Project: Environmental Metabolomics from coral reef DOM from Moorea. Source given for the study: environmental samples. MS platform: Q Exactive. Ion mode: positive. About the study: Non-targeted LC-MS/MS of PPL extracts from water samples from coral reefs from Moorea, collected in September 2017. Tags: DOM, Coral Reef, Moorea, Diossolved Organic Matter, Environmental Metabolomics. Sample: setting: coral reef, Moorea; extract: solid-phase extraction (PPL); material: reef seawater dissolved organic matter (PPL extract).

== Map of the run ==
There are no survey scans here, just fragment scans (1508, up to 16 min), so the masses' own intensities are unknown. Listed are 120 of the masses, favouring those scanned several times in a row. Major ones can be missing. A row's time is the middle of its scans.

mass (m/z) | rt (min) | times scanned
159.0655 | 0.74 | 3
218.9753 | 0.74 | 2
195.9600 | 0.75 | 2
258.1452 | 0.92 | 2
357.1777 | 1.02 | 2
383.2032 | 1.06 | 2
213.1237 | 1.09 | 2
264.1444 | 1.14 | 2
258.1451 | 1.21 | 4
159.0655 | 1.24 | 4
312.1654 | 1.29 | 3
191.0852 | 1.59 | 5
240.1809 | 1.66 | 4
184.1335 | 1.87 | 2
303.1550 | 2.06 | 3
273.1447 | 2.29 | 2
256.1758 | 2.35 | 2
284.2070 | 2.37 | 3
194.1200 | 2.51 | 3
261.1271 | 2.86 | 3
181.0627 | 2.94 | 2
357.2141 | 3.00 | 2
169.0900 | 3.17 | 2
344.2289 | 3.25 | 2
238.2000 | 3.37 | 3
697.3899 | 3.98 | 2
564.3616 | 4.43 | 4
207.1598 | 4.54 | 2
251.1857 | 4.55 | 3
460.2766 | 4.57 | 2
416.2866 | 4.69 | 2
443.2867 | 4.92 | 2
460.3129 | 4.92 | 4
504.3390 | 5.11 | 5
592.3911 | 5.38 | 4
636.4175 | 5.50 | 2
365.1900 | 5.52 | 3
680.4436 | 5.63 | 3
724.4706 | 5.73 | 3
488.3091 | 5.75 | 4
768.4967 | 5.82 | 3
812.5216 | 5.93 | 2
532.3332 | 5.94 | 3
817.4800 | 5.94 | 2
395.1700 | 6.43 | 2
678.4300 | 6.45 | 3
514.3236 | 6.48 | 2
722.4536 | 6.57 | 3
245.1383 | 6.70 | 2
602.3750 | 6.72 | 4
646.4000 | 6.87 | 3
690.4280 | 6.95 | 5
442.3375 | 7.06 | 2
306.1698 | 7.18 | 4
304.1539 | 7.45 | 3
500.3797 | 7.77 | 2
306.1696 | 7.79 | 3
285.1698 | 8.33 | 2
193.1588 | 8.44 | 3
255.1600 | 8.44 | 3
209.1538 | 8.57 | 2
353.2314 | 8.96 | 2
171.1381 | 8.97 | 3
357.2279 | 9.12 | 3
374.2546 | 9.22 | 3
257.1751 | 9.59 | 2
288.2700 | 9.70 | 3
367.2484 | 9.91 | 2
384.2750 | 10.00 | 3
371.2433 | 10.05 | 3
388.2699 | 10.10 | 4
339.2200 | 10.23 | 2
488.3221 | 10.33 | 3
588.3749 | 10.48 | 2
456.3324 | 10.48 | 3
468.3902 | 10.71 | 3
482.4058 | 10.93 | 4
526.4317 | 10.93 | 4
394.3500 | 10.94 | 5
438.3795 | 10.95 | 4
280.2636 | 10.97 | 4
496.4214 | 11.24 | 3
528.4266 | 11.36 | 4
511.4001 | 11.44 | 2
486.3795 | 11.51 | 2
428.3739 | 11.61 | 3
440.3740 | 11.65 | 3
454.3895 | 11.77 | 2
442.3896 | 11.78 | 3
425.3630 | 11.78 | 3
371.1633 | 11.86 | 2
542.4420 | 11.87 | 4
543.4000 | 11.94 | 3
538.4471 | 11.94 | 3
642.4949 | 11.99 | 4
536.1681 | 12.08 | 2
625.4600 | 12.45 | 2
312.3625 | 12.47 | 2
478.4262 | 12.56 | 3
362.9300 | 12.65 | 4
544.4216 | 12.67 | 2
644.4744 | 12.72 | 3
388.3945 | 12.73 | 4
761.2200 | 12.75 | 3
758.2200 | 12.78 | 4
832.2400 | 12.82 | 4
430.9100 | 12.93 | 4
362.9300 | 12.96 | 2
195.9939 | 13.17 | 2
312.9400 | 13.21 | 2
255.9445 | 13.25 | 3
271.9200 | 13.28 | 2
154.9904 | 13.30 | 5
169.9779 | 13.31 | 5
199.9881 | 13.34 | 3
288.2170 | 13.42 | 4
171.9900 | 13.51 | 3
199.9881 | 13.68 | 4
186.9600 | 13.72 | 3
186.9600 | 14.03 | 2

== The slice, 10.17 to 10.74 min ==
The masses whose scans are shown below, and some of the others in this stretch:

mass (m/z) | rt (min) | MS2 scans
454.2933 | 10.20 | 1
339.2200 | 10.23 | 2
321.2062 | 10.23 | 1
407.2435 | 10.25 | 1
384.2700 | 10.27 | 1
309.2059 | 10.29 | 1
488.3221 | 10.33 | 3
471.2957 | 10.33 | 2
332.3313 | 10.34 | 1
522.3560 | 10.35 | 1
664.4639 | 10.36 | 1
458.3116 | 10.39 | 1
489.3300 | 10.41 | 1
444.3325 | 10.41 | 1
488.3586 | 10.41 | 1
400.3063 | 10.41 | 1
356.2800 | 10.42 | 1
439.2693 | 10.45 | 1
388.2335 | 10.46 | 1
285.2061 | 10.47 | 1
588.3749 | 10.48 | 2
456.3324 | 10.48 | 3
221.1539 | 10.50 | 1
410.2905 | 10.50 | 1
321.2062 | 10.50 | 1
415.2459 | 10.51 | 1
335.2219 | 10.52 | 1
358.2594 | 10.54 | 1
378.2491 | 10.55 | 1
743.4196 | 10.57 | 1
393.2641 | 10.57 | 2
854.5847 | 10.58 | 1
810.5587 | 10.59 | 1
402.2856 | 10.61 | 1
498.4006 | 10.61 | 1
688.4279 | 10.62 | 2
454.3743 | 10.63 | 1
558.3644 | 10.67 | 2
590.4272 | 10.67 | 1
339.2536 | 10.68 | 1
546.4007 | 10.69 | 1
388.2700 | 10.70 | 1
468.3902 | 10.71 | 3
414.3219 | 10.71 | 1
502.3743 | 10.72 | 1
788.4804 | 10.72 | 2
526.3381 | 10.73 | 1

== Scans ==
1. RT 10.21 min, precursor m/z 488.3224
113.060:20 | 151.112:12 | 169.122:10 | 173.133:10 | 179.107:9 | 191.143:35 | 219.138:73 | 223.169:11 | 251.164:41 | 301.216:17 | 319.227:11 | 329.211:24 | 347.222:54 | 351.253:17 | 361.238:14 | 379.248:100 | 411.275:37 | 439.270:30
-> Ion C25H46NO8+, likely [M+NH4]+ of C25H42O8; structure open. Estimated probability 0.99.
Peak formulas, by exact mass: 439.270: C24H39O7+; 411.275: C23H39O6+ (loss of C2H7NO2); 379.248: C22H35O5+; 361.238: C22H33O4+; 351.253: C21H35O4+ (loss of C4H11NO4); 251.164: C15H23O3+; 223.169: C14H23O2+; 219.138: C14H19O2+; 191.143: C13H19O+; 179.107: C11H15O2+; 173.133: C13H17+; 169.122: C10H17O2+; 151.112: C10H15O+; 113.060: C6H9O2+

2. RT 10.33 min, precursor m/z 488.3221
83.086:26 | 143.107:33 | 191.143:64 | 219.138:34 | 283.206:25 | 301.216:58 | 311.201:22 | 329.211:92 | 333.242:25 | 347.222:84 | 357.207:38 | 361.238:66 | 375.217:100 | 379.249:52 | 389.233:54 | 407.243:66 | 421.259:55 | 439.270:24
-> Composition C25H46NO8+; not identified further. Estimated probability 0.99.
Peak formulas, by exact mass: 439.270: C24H39O7+; 421.259: C24H37O6+; 407.243: C23H35O6+; 389.233: C23H33O5+; 379.249: C22H35O5+; 375.217: C22H31O5+; 361.238: C22H33O4+; 357.207: C22H29O4+; 219.138: C14H19O2+; 191.143: C13H19O+; 143.107: C8H15O2+; 83.086: C6H11+

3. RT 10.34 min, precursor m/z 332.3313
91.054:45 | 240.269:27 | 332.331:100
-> [M]+ of C23H42N: Benzyl-dimethyl-tetradecylammonium, CCCCCCCCCCCCCC[N+](C)(C)Cc1ccccc1, or an isomer much like it. Estimated probability 0.97. Class: Benzene and substituted derivatives.
Peak formulas, by exact mass: 332.331: C23H42N+ (precursor); 240.269: C16H34N+ (loss of C7H8); 91.054: C7H7+

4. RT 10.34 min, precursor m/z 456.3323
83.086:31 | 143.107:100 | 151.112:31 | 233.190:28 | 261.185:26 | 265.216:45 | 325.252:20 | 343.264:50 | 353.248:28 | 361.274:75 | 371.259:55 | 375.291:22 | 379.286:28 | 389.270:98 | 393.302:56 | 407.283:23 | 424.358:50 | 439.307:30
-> Ion C25H46NO6+, likely [M+NH4]+ of C25H42O6; structure open. Estimated probability 0.99.
Peak formulas, by exact mass: 439.307: C25H43O6+ (loss of NH3); 389.270: C24H37O4+; 379.286: C23H39O4+ (loss of C2H7NO2); 375.291: C24H39O3+; 371.259: C24H35O3+; 361.274: C23H37O3+; 353.248: C24H33O2+; 343.264: C23H35O2+; 265.216: C17H29O2+ (loss of C8H17NO4); 233.190: C16H25O+; 151.112: C10H15O+; 143.107: C8H15O2+; 83.086: C6H11+

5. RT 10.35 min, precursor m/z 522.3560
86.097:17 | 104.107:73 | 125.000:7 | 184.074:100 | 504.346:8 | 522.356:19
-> lysophosphatidylcholine; LPC 18:1; C26H52NO7P; [M+H]+.
Peak formulas, by exact mass: 522.356: C26H53NO7P+ (precursor); 504.346: C26H51NO6P+ (loss of H2O); 184.074: C5H15NO4P+; 125.000: C2H6O4P+; 104.107: C5H14NO+; 86.097: C5H12N+

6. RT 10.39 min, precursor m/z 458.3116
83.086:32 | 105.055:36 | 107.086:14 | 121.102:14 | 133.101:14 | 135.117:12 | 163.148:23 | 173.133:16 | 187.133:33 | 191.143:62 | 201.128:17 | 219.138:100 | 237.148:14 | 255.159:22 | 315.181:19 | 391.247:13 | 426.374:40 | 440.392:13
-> Ion C24H44NO7+, likely [M+NH4]+ of C24H40O7; structure open. Estimated probability 0.82.
Peak formulas, by exact mass: 315.181: C16H27O6+ (loss of C8H17NO); 255.159: C14H23O4+; 237.148: C14H21O3+; 219.138: C14H19O2+; 201.128: C14H17O+; 191.143: C13H19O+; 187.133: C10H19O3+; 173.133: C13H17+; 163.148: C12H19+; 135.117: C10H15+; 133.101: C10H13+; 121.102: C9H13+; 107.086: C8H11+; 105.055: C4H9O3+; 83.086: C6H11+

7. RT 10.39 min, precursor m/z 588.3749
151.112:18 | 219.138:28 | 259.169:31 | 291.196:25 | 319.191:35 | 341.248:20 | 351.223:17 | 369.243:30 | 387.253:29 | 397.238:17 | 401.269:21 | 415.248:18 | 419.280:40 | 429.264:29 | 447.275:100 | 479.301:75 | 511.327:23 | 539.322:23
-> Ion formula probably C30H54NO10+. Estimated probability 0.75.
Peak formulas, by exact mass: 539.322: C29H47O9+; 511.327: C28H47O8+ (loss of C2H7NO2); 479.301: C27H43O7+; 319.191: C19H27O4+; 291.196: C18H27O3+; 259.169: C17H23O2+; 219.138: C14H19O2+; 151.112: C10H15O+

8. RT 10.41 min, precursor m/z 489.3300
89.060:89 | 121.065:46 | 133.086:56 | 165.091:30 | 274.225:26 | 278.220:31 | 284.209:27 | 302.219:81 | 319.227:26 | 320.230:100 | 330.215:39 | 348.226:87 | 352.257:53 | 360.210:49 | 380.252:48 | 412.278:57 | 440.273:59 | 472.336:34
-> Low-mass fragments fit 165.091 C10H13O2+, 133.086 C6H13O3+, 121.065 C8H9O+, 89.060 C4H9O2+. No confident formula. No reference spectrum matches.

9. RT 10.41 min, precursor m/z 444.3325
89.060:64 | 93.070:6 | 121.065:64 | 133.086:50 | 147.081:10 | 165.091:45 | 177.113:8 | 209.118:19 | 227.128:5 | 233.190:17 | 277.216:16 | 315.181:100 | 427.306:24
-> [M+NH4]+ of C24H42O6, probably CC(C)(C)CC(C)(C)c1ccc(OCCOCCOCCOCCOCCO)cc1. Estimated probability 0.77. Class: Benzene and substituted derivatives.
Peak formulas, by exact mass: 427.306: C24H43O6+ (loss of NH3); 315.181: C16H27O6+ (piece *c1ccc(OCCOCCOCCOCCOCCO)cc1); 233.190: C16H25O+ (piece *CCOc1ccc(C(C)(C)CC(C)(C)C)cc1); 227.128: C12H19O4+; 209.118: C12H17O3+; 165.091: C10H13O2+; 147.081: C10H11O+; 121.065: C8H9O+; 93.070: C7H9+
Chance of each structure for C24H42O6 [M+NH4]+: CC(C)(C)CC(C)(C)c1ccc(OCCOCCOCCOCCOCCO)cc1 0.77; not listed 0.23

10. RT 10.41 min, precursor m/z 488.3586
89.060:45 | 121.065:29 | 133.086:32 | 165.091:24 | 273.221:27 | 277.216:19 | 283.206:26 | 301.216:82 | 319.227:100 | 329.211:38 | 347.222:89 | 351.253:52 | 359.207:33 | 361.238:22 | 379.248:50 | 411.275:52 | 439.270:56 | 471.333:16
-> Composition C26H50NO7+; not identified further. A better scan would help confirm this. Some main peaks are unassigned, so the spectrum may be mixed.

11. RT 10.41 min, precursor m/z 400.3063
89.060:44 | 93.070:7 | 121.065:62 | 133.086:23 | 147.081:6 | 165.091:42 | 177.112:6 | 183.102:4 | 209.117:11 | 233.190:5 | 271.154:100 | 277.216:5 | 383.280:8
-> [M+NH4]+ of C22H38O5, probably Triton X-45(n=4), CC(C)(C)CC(C)(C)c1ccc(OCCOCCOCCOCCO)cc1. Estimated probability 0.79. Class: Benzene and substituted derivatives.
Peak formulas, by exact mass: 383.280: C22H39O5+ (loss of NH3); 271.154: C14H23O5+ (piece *c1ccc(OCCOCCOCCOCCO)cc1); 209.117: C12H17O3+; 183.102: C10H15O3+; 165.091: C10H13O2+; 147.081: C10H11O+; 121.065: C8H9O+; 93.070: C7H9+
Chance of each structure for C22H38O5 [M+NH4]+: Triton X-45(n=4), CC(C)(C)CC(C)(C)c1ccc(OCCOCCOCCOCCO)cc1 0.79; not listed 0.21

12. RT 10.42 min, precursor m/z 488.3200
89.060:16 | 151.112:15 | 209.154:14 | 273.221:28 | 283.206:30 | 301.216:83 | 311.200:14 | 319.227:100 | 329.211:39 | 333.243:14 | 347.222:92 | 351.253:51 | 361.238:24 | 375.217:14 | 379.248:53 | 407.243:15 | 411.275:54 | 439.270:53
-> Low-mass fragments fit 151.112 C10H15O+, 89.060 C4H9O2+. Formula candidates: C23H47NNaO8+ 0.10. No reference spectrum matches.

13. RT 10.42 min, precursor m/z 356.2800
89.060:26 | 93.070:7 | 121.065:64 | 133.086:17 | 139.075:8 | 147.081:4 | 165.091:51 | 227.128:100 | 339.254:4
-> [M+NH4]+ of C20H34O4; best candidate, uncertain: CC(C)(C)CC(C)(C)c1ccc(OCCOCCOCCO)cc1. Estimated probability 0.64. Class: Benzene and substituted derivatives.
Peak formulas, by exact mass: 339.254: C20H35O4+ (loss of NH3); 227.128: C12H19O4+ (loss of C8H19N); 165.091: C10H13O2+; 147.081: C10H11O+; 139.075: C8H11O2+; 121.065: C8H9O+; 93.070: C7H9+
Chance of each structure for C20H34O4 [M+NH4]+: CC(C)(C)CC(C)(C)c1ccc(OCCOCCOCCO)cc1 0.64; CCCCCC(C)(C)c1ccc(OCCOCCOCCO)cc1 0.06; not listed 0.30

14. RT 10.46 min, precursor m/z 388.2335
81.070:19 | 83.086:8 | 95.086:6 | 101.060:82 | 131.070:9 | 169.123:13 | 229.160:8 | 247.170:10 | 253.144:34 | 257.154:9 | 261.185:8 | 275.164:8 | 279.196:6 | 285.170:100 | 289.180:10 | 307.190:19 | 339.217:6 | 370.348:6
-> Ion C19H34NO7+, likely [M+NH4]+ of C19H30O7; structure open. Estimated probability 0.86. Class: Carboxylic acids and derivatives.
Peak formulas, by exact mass: 307.190: C18H27O4+; 289.180: C18H25O3+; 285.170: C15H25O5+ (loss of C4H9NO2); 279.196: C17H27O3+ (loss of C2H7NO4); 275.164: C17H23O3+; 261.185: C17H25O2+; 257.154: C17H21O2+; 253.144: C14H21O4+ (loss of C5H13NO3); 247.170: C16H23O2+; 229.160: C16H21O+; 169.123: C10H17O2+; 131.070: C6H11O3+; 101.060: C5H9O2+; 95.086: C7H11+; 83.086: C6H11+; 81.070: C6H9+

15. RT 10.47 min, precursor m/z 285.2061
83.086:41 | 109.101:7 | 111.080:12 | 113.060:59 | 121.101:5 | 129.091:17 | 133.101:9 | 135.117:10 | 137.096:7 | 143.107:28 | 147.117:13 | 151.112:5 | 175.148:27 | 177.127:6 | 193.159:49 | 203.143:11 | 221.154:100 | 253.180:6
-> Ion C16H29O4+, likely [M+H]+ of C16H28O4; structure open. Estimated probability 0.89.
Peak formulas, by exact mass: 253.180: C15H25O3+ (loss of CH4O); 221.154: C14H21O2+; 203.143: C14H19O+; 193.159: C13H21O+ (loss of C3H8O3); 175.148: C13H19+; 151.112: C10H15O+ (loss of C6H14O3); 147.117: C11H15+; 143.107: C8H15O2+ (loss of C8H14O2); 137.096: C9H13O+ (loss of C7H16O3); 135.117: C10H15+ (loss of C6H14O4); 133.101: C10H13+; 129.091: C7H13O2+ (loss of C9H16O2); 121.101: C9H13+ (loss of C7H16O4); 113.060: C6H9O2+ (loss of C10H20O2); 111.080: C7H11O+ (loss of C9H18O3); 109.101: C8H13+ (loss of C8H16O4); 83.086: C6H11+

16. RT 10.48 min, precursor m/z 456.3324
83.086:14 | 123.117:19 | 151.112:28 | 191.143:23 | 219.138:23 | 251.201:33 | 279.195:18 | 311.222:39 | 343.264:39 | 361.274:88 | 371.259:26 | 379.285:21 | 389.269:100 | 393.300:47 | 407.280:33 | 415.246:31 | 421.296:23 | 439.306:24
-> Ion C25H46NO6+, likely [M+NH4]+ of C25H42O6; structure open. Estimated probability 0.99.
Peak formulas, by exact mass: 439.306: C25H43O6+ (loss of NH3); 421.296: C25H41O5+ (loss of H2O + NH3); 407.280: C24H39O5+; 393.300: C24H41O4+ (loss of CH5NO2); 389.269: C24H37O4+; 379.285: C23H39O4+ (loss of C2H7NO2); 371.259: C24H35O3+; 361.274: C23H37O3+; 343.264: C23H35O2+; 311.222: C18H31O4+ (loss of C7H15NO2); 279.195: C17H27O3+ (loss of C8H19NO3); 251.201: C16H27O2+; 219.138: C14H19O2+; 191.143: C13H19O+; 151.112: C10H15O+; 123.117: C9H15+; 83.086: C6H11+

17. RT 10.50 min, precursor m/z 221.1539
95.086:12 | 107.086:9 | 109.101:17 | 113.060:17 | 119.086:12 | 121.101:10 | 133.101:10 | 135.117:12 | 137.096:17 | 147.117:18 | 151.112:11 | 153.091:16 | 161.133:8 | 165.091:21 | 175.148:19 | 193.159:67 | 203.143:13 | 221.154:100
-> Composition C14H21O2+; not identified further. May be an in-source fragment. Estimated probability 1.00.
Peak formulas, by exact mass: 221.154: C14H21O2+ (precursor); 203.143: C14H19O+ (loss of H2O); 193.159: C13H21O+ (loss of CO); 175.148: C13H19+ (loss of CH2O2); 165.091: C10H13O2+ (loss of C4H8); 161.133: C12H17+ (loss of C2H4O2); 153.091: C9H13O2+ (loss of C5H8); 151.112: C10H15O+ (loss of C4H6O); 147.117: C11H15+ (loss of C3H6O2); 137.096: C9H13O+ (loss of C5H8O); 135.117: C10H15+ (loss of C4H6O2); 133.101: C10H13+ (loss of C4H8O2); 121.101: C9H13+ (loss of C5H8O2); 119.086: C9H11+ (loss of C5H10O2); 113.060: C6H9O2+ (loss of C8H12); 109.101: C8H13+ (loss of C6H8O2); 107.086: C8H11+ (loss of C6H10O2); 95.086: C7H11+ (loss of C7H10O2)

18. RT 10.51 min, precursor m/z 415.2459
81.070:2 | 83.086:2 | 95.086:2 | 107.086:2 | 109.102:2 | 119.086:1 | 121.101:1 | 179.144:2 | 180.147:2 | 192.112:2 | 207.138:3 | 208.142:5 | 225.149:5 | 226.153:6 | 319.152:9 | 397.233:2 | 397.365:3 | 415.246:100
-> Ion C23H36NaO5+, likely [M+Na]+ of C23H36O5; structure open. This ion alone may not settle the call. Estimated probability 0.79.
Peak formulas, by exact mass: 415.246: C23H36NaO5+ (precursor); 319.152: C16H24NaO5+ (loss of C7H12); 225.149: C13H21O3+ (loss of C10H15NaO2); 207.138: C13H19O2+; 179.144: C12H19O+; 121.101: C9H13+; 119.086: C9H11+; 109.102: C8H13+; 107.086: C8H11+; 95.086: C7H11+; 83.086: C6H11+; 81.070: C6H9+

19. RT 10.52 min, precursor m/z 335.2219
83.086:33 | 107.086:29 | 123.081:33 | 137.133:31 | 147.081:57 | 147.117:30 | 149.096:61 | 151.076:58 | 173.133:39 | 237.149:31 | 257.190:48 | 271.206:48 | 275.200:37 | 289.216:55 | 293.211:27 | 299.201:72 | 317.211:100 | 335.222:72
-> Composition C20H31O4+; not identified further. Estimated probability 1.00.
Peak formulas, by exact mass: 335.222: C20H31O4+ (precursor); 317.211: C20H29O3+ (loss of H2O); 299.201: C20H27O2+ (loss of 2 H2O); 293.211: C18H29O3+ (loss of C2H2O); 289.216: C19H29O2+ (loss of CH2O2); 271.206: C19H27O+ (loss of CH2O2 + H2O); 257.190: C18H25O+ (loss of C2H6O3); 237.149: C14H21O3+ (loss of C6H10O); 173.133: C13H17+ (loss of C7H14O4); 151.076: C9H11O2+ (loss of C11H20O2); 149.096: C10H13O+ (loss of C10H18O3); 147.117: C11H15+ (loss of C9H16O4); 147.081: C10H11O+ (loss of C10H20O3); 137.133: C10H17+ (loss of C10H14O4); 123.081: C8H11O+; 107.086: C8H11+; 83.086: C6H11+

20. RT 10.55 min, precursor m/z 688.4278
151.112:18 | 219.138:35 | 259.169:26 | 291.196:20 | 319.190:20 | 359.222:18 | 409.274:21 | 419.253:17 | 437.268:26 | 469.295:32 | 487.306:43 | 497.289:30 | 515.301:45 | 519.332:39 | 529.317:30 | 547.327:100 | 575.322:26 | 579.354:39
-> Low-mass fragments fit 151.112 C10H15O+. No confident formula. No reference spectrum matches.

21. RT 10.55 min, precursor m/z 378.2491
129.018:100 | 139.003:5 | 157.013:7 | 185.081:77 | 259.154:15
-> Neutral formula C18H32O7 ([M+NH4]+); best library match Tributyl citrate, SMILES CCCCOC(=O)CC(O)(CC(=O)OCCCC)C(=O)OCCCC. Belongs to Organic acids and derivatives > Carboxylic acids and derivatives.
Peak formulas, by exact mass: 259.154: C13H23O5+ (loss of C5H13NO2); 185.081: C9H13O4+; 157.013: C6H5O5+; 129.018: C5H5O4+

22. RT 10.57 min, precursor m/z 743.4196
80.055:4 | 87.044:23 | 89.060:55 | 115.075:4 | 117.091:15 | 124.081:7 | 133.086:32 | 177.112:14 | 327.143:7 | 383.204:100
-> Appears at about the same time as scan 21, and together they fit one molecule, C18H32O7, as [M+NH4]+ there and [2M+Na]+ here. So this ion is probably C36H64NaO14+.
Peak formulas, by exact mass: 383.204: C18H32NaO7+; 177.112: C8H17O4+; 133.086: C6H13O3+; 117.091: C6H13O2+; 115.075: C6H11O2+; 89.060: C4H9O2+; 87.044: C4H7O2+

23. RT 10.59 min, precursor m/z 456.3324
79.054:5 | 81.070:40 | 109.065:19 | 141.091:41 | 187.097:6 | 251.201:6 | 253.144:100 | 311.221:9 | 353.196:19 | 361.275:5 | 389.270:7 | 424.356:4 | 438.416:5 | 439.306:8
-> Ion C25H46NO6+, likely [M+NH4]+ of C25H42O6; structure open. Estimated probability 0.94.
Peak formulas, by exact mass: 439.306: C25H43O6+ (loss of NH3); 389.270: C24H37O4+; 361.275: C23H37O3+; 253.144: C14H21O4+; 251.201: C16H27O2+; 187.097: C9H15O4+; 141.091: C8H13O2+; 109.065: C7H9O+; 81.070: C6H9+; 79.054: C6H7+

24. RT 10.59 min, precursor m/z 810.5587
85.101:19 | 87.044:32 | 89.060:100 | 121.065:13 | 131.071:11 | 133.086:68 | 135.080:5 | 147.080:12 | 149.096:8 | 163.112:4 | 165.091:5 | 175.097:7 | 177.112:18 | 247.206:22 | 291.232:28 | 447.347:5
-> [M+NH4]+ of C41H76O14; a weak lead is CCCCCCCCCc1ccc(OCCOCCOCCOCCOCCOCCOCCOCCOCCOCCOCCOCCOCCO)cc1 or something close to it. Estimated probability 0.52. Class: Phenol ethers.
Peak formulas, by exact mass: 291.232: C19H31O2+; 247.206: C17H27O+; 177.112: C8H17O4+; 175.097: C8H15O4+; 165.091: C10H13O2+; 163.112: C11H15O+; 149.096: C10H13O+; 147.080: C10H11O+; 135.080: C9H11O+; 133.086: C6H13O3+; 131.071: C6H11O3+; 121.065: C8H9O+; 89.060: C4H9O2+; 87.044: C4H7O2+; 85.101: C6H13+
Chance of each structure for C41H76O14 [M+NH4]+: CCCCCCCCCc1ccc(OCCOCCOCCOCCOCCOCCOCCOCCOCCOCCOCCOCCOCCO)cc1 0.23; CCCCCCC(C)(C)c1ccc(OCCOCCOCCOCCOCCOCCOCCOCCOCCOCCOCCOCCOCCO)cc1 0.05; CCC(C)CCC(CC)c1ccc(OCCOCCOCCOCCOCCOCCOCCOCCOCCOCCOCCOCCOCCO)cc1 0.05; CCCCCC(C)(CC)c1ccc(OCCOCCOCCOCCOCCOCCOCCOCCOCCOCCOCCOCCOCCO)cc1 0.03; not listed 0.64

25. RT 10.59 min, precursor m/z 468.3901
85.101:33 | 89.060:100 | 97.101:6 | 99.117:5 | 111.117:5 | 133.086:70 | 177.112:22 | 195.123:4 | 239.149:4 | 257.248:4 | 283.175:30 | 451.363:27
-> Ion C24H54NO7+, likely [M+NH4]+ of C24H50O7; structure open. Estimated probability 0.82. Class: Organooxygen compounds.
Peak formulas, by exact mass: 451.363: C24H51O7+ (loss of NH3); 283.175: C12H27O7+ (loss of C12H27N); 257.248: C16H33O2+; 239.149: C10H23O6+; 195.123: C8H19O5+; 111.117: C8H15+; 99.117: C7H15+; 97.101: C7H13+; 85.101: C6H13+
Chance of each structure for C24H50O7 [M+NH4]+: Hexaethylene glycol monododecyl ether, CCCCCCCCCCCCOCCOCCOCCOCCOCCOCCO 0.38; CCCCCCCCCCC(C)OCCOCCOCCOCCOCCOCCO (in silico) 0.05; not listed 0.57

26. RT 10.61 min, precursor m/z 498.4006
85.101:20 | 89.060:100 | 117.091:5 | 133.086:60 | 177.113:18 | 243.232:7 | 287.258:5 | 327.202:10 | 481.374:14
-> [M+NH4]+ of C25H52O8; a weak lead is CCCCCCCCCCCOCCOCCOCCOCCOCCOCCOCCO or something close to it. Estimated probability 0.56. Class: Organooxygen compounds.
Peak formulas, by exact mass: 481.374: C25H53O8+ (loss of NH3); 327.202: C14H31O8+ (loss of C11H25N); 243.232: C15H31O2+; 177.113: C8H17O4+; 133.086: C6H13O3+; 117.091: C6H13O2+; 89.060: C4H9O2+; 85.101: C6H13+

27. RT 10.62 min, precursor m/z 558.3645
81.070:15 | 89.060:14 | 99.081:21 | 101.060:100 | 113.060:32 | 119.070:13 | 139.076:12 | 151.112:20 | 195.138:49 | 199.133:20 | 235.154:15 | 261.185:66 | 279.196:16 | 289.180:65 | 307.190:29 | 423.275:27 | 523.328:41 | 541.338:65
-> Ion C29H52NO9+, likely [M+NH4]+ of C29H48O9; structure open. Estimated probability 0.94.
Peak formulas, by exact mass: 541.338: C29H49O9+ (loss of NH3); 523.328: C29H47O8+ (loss of H2O + NH3); 423.275: C24H39O6+ (loss of C5H13NO3); 307.190: C18H27O4+; 289.180: C18H25O3+; 279.196: C17H27O3+; 261.185: C17H25O2+; 235.154: C11H23O5+; 199.133: C11H19O3+; 195.138: C12H19O2+; 151.112: C10H15O+; 139.076: C8H11O2+; 119.070: C5H11O3+; 113.060: C6H9O2+; 101.060: C5H9O2+; 99.081: C6H11O+; 89.060: C4H9O2+; 81.070: C6H9+

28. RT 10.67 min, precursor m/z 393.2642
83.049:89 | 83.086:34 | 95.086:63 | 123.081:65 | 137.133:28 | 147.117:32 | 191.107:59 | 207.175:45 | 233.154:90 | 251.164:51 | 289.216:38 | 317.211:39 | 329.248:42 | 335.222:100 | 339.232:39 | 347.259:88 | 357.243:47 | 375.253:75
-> Appears at about the same time as scan 18, and the two masses fit one molecule, C23H36O5, as [M+Na]+ there and [M+H]+ here. So this ion is probably C23H37O5+.
Peak formulas, by exact mass: 375.253: C23H35O4+ (loss of H2O); 357.243: C23H33O3+ (loss of 2 H2O); 347.259: C22H35O3+ (loss of CH2O2); 339.232: C23H31O2+ (loss of 3 H2O); 335.222: C20H31O4+ (loss of C3H6O); 329.248: C22H33O2+ (loss of CH2O2 + H2O); 317.211: C20H29O3+ (loss of C3H8O2); 289.216: C19H29O2+ (loss of C4H8O3); 251.164: C15H23O3+ (loss of C8H14O2); 233.154: C15H21O2+ (loss of C8H16O3); 207.175: C14H23O+ (loss of C9H14O4); 191.107: C12H15O2+; 147.117: C11H15+; 137.133: C10H17+; 123.081: C8H11O+; 95.086: C7H11+; 83.086: C6H11+; 83.049: C5H7O+

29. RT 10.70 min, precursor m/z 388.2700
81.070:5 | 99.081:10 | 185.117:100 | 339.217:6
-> Composition C20H38NO6+; not identified further. Estimated probability 0.95.
Peak formulas, by exact mass: 339.217: C19H31O5+; 185.117: C10H17O3+; 99.081: C6H11O+; 81.070: C6H9+

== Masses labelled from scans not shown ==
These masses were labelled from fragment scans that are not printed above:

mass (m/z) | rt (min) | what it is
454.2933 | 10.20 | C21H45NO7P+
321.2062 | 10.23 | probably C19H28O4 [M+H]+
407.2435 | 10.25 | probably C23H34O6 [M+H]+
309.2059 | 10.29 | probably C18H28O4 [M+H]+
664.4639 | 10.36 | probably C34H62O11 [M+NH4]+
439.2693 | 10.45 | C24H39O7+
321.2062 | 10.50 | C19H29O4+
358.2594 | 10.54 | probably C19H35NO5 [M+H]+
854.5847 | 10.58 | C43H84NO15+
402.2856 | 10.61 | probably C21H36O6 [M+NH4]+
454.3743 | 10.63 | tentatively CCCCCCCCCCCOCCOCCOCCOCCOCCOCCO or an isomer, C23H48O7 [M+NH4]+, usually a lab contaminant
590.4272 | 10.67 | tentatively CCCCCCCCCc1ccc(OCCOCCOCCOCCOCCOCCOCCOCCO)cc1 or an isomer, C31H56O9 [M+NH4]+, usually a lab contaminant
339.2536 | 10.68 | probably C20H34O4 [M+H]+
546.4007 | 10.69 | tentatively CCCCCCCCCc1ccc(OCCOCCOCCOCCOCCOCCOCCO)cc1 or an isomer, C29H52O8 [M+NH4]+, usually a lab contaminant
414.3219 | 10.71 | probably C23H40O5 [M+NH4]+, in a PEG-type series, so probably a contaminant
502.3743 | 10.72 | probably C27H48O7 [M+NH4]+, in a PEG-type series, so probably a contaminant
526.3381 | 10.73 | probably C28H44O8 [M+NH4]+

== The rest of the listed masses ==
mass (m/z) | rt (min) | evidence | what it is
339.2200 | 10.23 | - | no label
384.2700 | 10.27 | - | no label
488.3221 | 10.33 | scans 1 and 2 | probably C25H42O8 [M+NH4]+
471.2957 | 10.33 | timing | probably [M+H]+ of the molecule that gives 488.3221 (C25H42O8)
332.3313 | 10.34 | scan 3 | Benzyl-dimethyl-tetradecylammonium or an isomer, C23H42N [M]+, usually a lab contaminant
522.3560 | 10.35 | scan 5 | LPC 18:1, C26H52NO7P [M+H]+
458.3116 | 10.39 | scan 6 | probably C24H40O7 [M+NH4]+
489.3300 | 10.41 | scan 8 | no label
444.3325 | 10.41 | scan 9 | likely CC(C)(C)CC(C)(C)c1ccc(OCCOCCOCCOCCOCCO)cc1, C24H42O6 [M+NH4]+, usually a lab contaminant
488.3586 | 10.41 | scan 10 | probably C26H50NO7+ (the spectrum may be mixed)
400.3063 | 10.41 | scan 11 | likely Triton X-45(n=4), C22H38O5 [M+NH4]+, usually a lab contaminant
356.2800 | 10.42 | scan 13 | tentatively CC(C)(C)CC(C)(C)c1ccc(OCCOCCOCCO)cc1, C20H34O4 [M+NH4]+, usually a lab contaminant
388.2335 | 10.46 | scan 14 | probably C19H30O7 [M+NH4]+
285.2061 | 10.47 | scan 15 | probably C16H28O4 [M+H]+
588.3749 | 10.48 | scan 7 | tentatively C30H54NO10+
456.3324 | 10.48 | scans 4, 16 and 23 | probably C25H42O6 [M+NH4]+
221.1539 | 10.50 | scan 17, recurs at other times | C14H21O2+ (perhaps background, or a peak's tail)
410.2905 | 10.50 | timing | probably [M+NH4]+ of the molecule that gives 415.2459 (C23H36O5)
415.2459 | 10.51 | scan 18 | probably C23H36O5 [M+Na]+
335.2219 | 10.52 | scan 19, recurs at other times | C20H31O4+ (perhaps background, or a peak's tail)
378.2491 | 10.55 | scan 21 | putatively Tributyl citrate, C18H32O7 [M+NH4]+, usually a lab contaminant
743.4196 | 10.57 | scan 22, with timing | probably [2M+Na]+ of the molecule that gives 378.2491 (putatively Tributyl citrate), usually a lab contaminant
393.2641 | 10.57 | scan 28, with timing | probably [M+H]+ of the molecule that gives 415.2459 (C23H36O5)
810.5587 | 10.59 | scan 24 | tentatively CCCCCCCCCc1ccc(OCCOCCOCCOCCOCCOCCOCCOCCOCCOCCOCCOCCOCCO)cc1 or an isomer, C41H76O14 [M+NH4]+, usually a lab contaminant
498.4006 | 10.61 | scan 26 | tentatively CCCCCCCCCCCOCCOCCOCCOCCOCCOCCOCCO or an isomer, C25H52O8 [M+NH4]+, usually a lab contaminant
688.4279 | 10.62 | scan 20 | no label
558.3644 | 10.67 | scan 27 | probably C29H48O9 [M+NH4]+
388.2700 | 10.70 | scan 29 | C20H38NO6+
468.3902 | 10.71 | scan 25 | probably C24H50O7 [M+NH4]+, in a PEG-type series, so probably a contaminant
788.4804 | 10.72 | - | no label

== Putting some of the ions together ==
- At 10.33 min, 2 masses probably come from one molecule, C25H42O8: 488.3221 [M+NH4]+ and 471.2957 [M+H]+.
- At 10.51 min, 3 masses probably come from one molecule, C23H36O5: 415.2459 [M+Na]+, 393.2641 [M+H]+ and 410.2905 [M+NH4]+.
- At 10.55 min, 2 masses probably come from one molecule, putatively Tributyl citrate (C18H32O7), usually a lab contaminant: 378.2491 [M+NH4]+ and 743.4196 [2M+Na]+.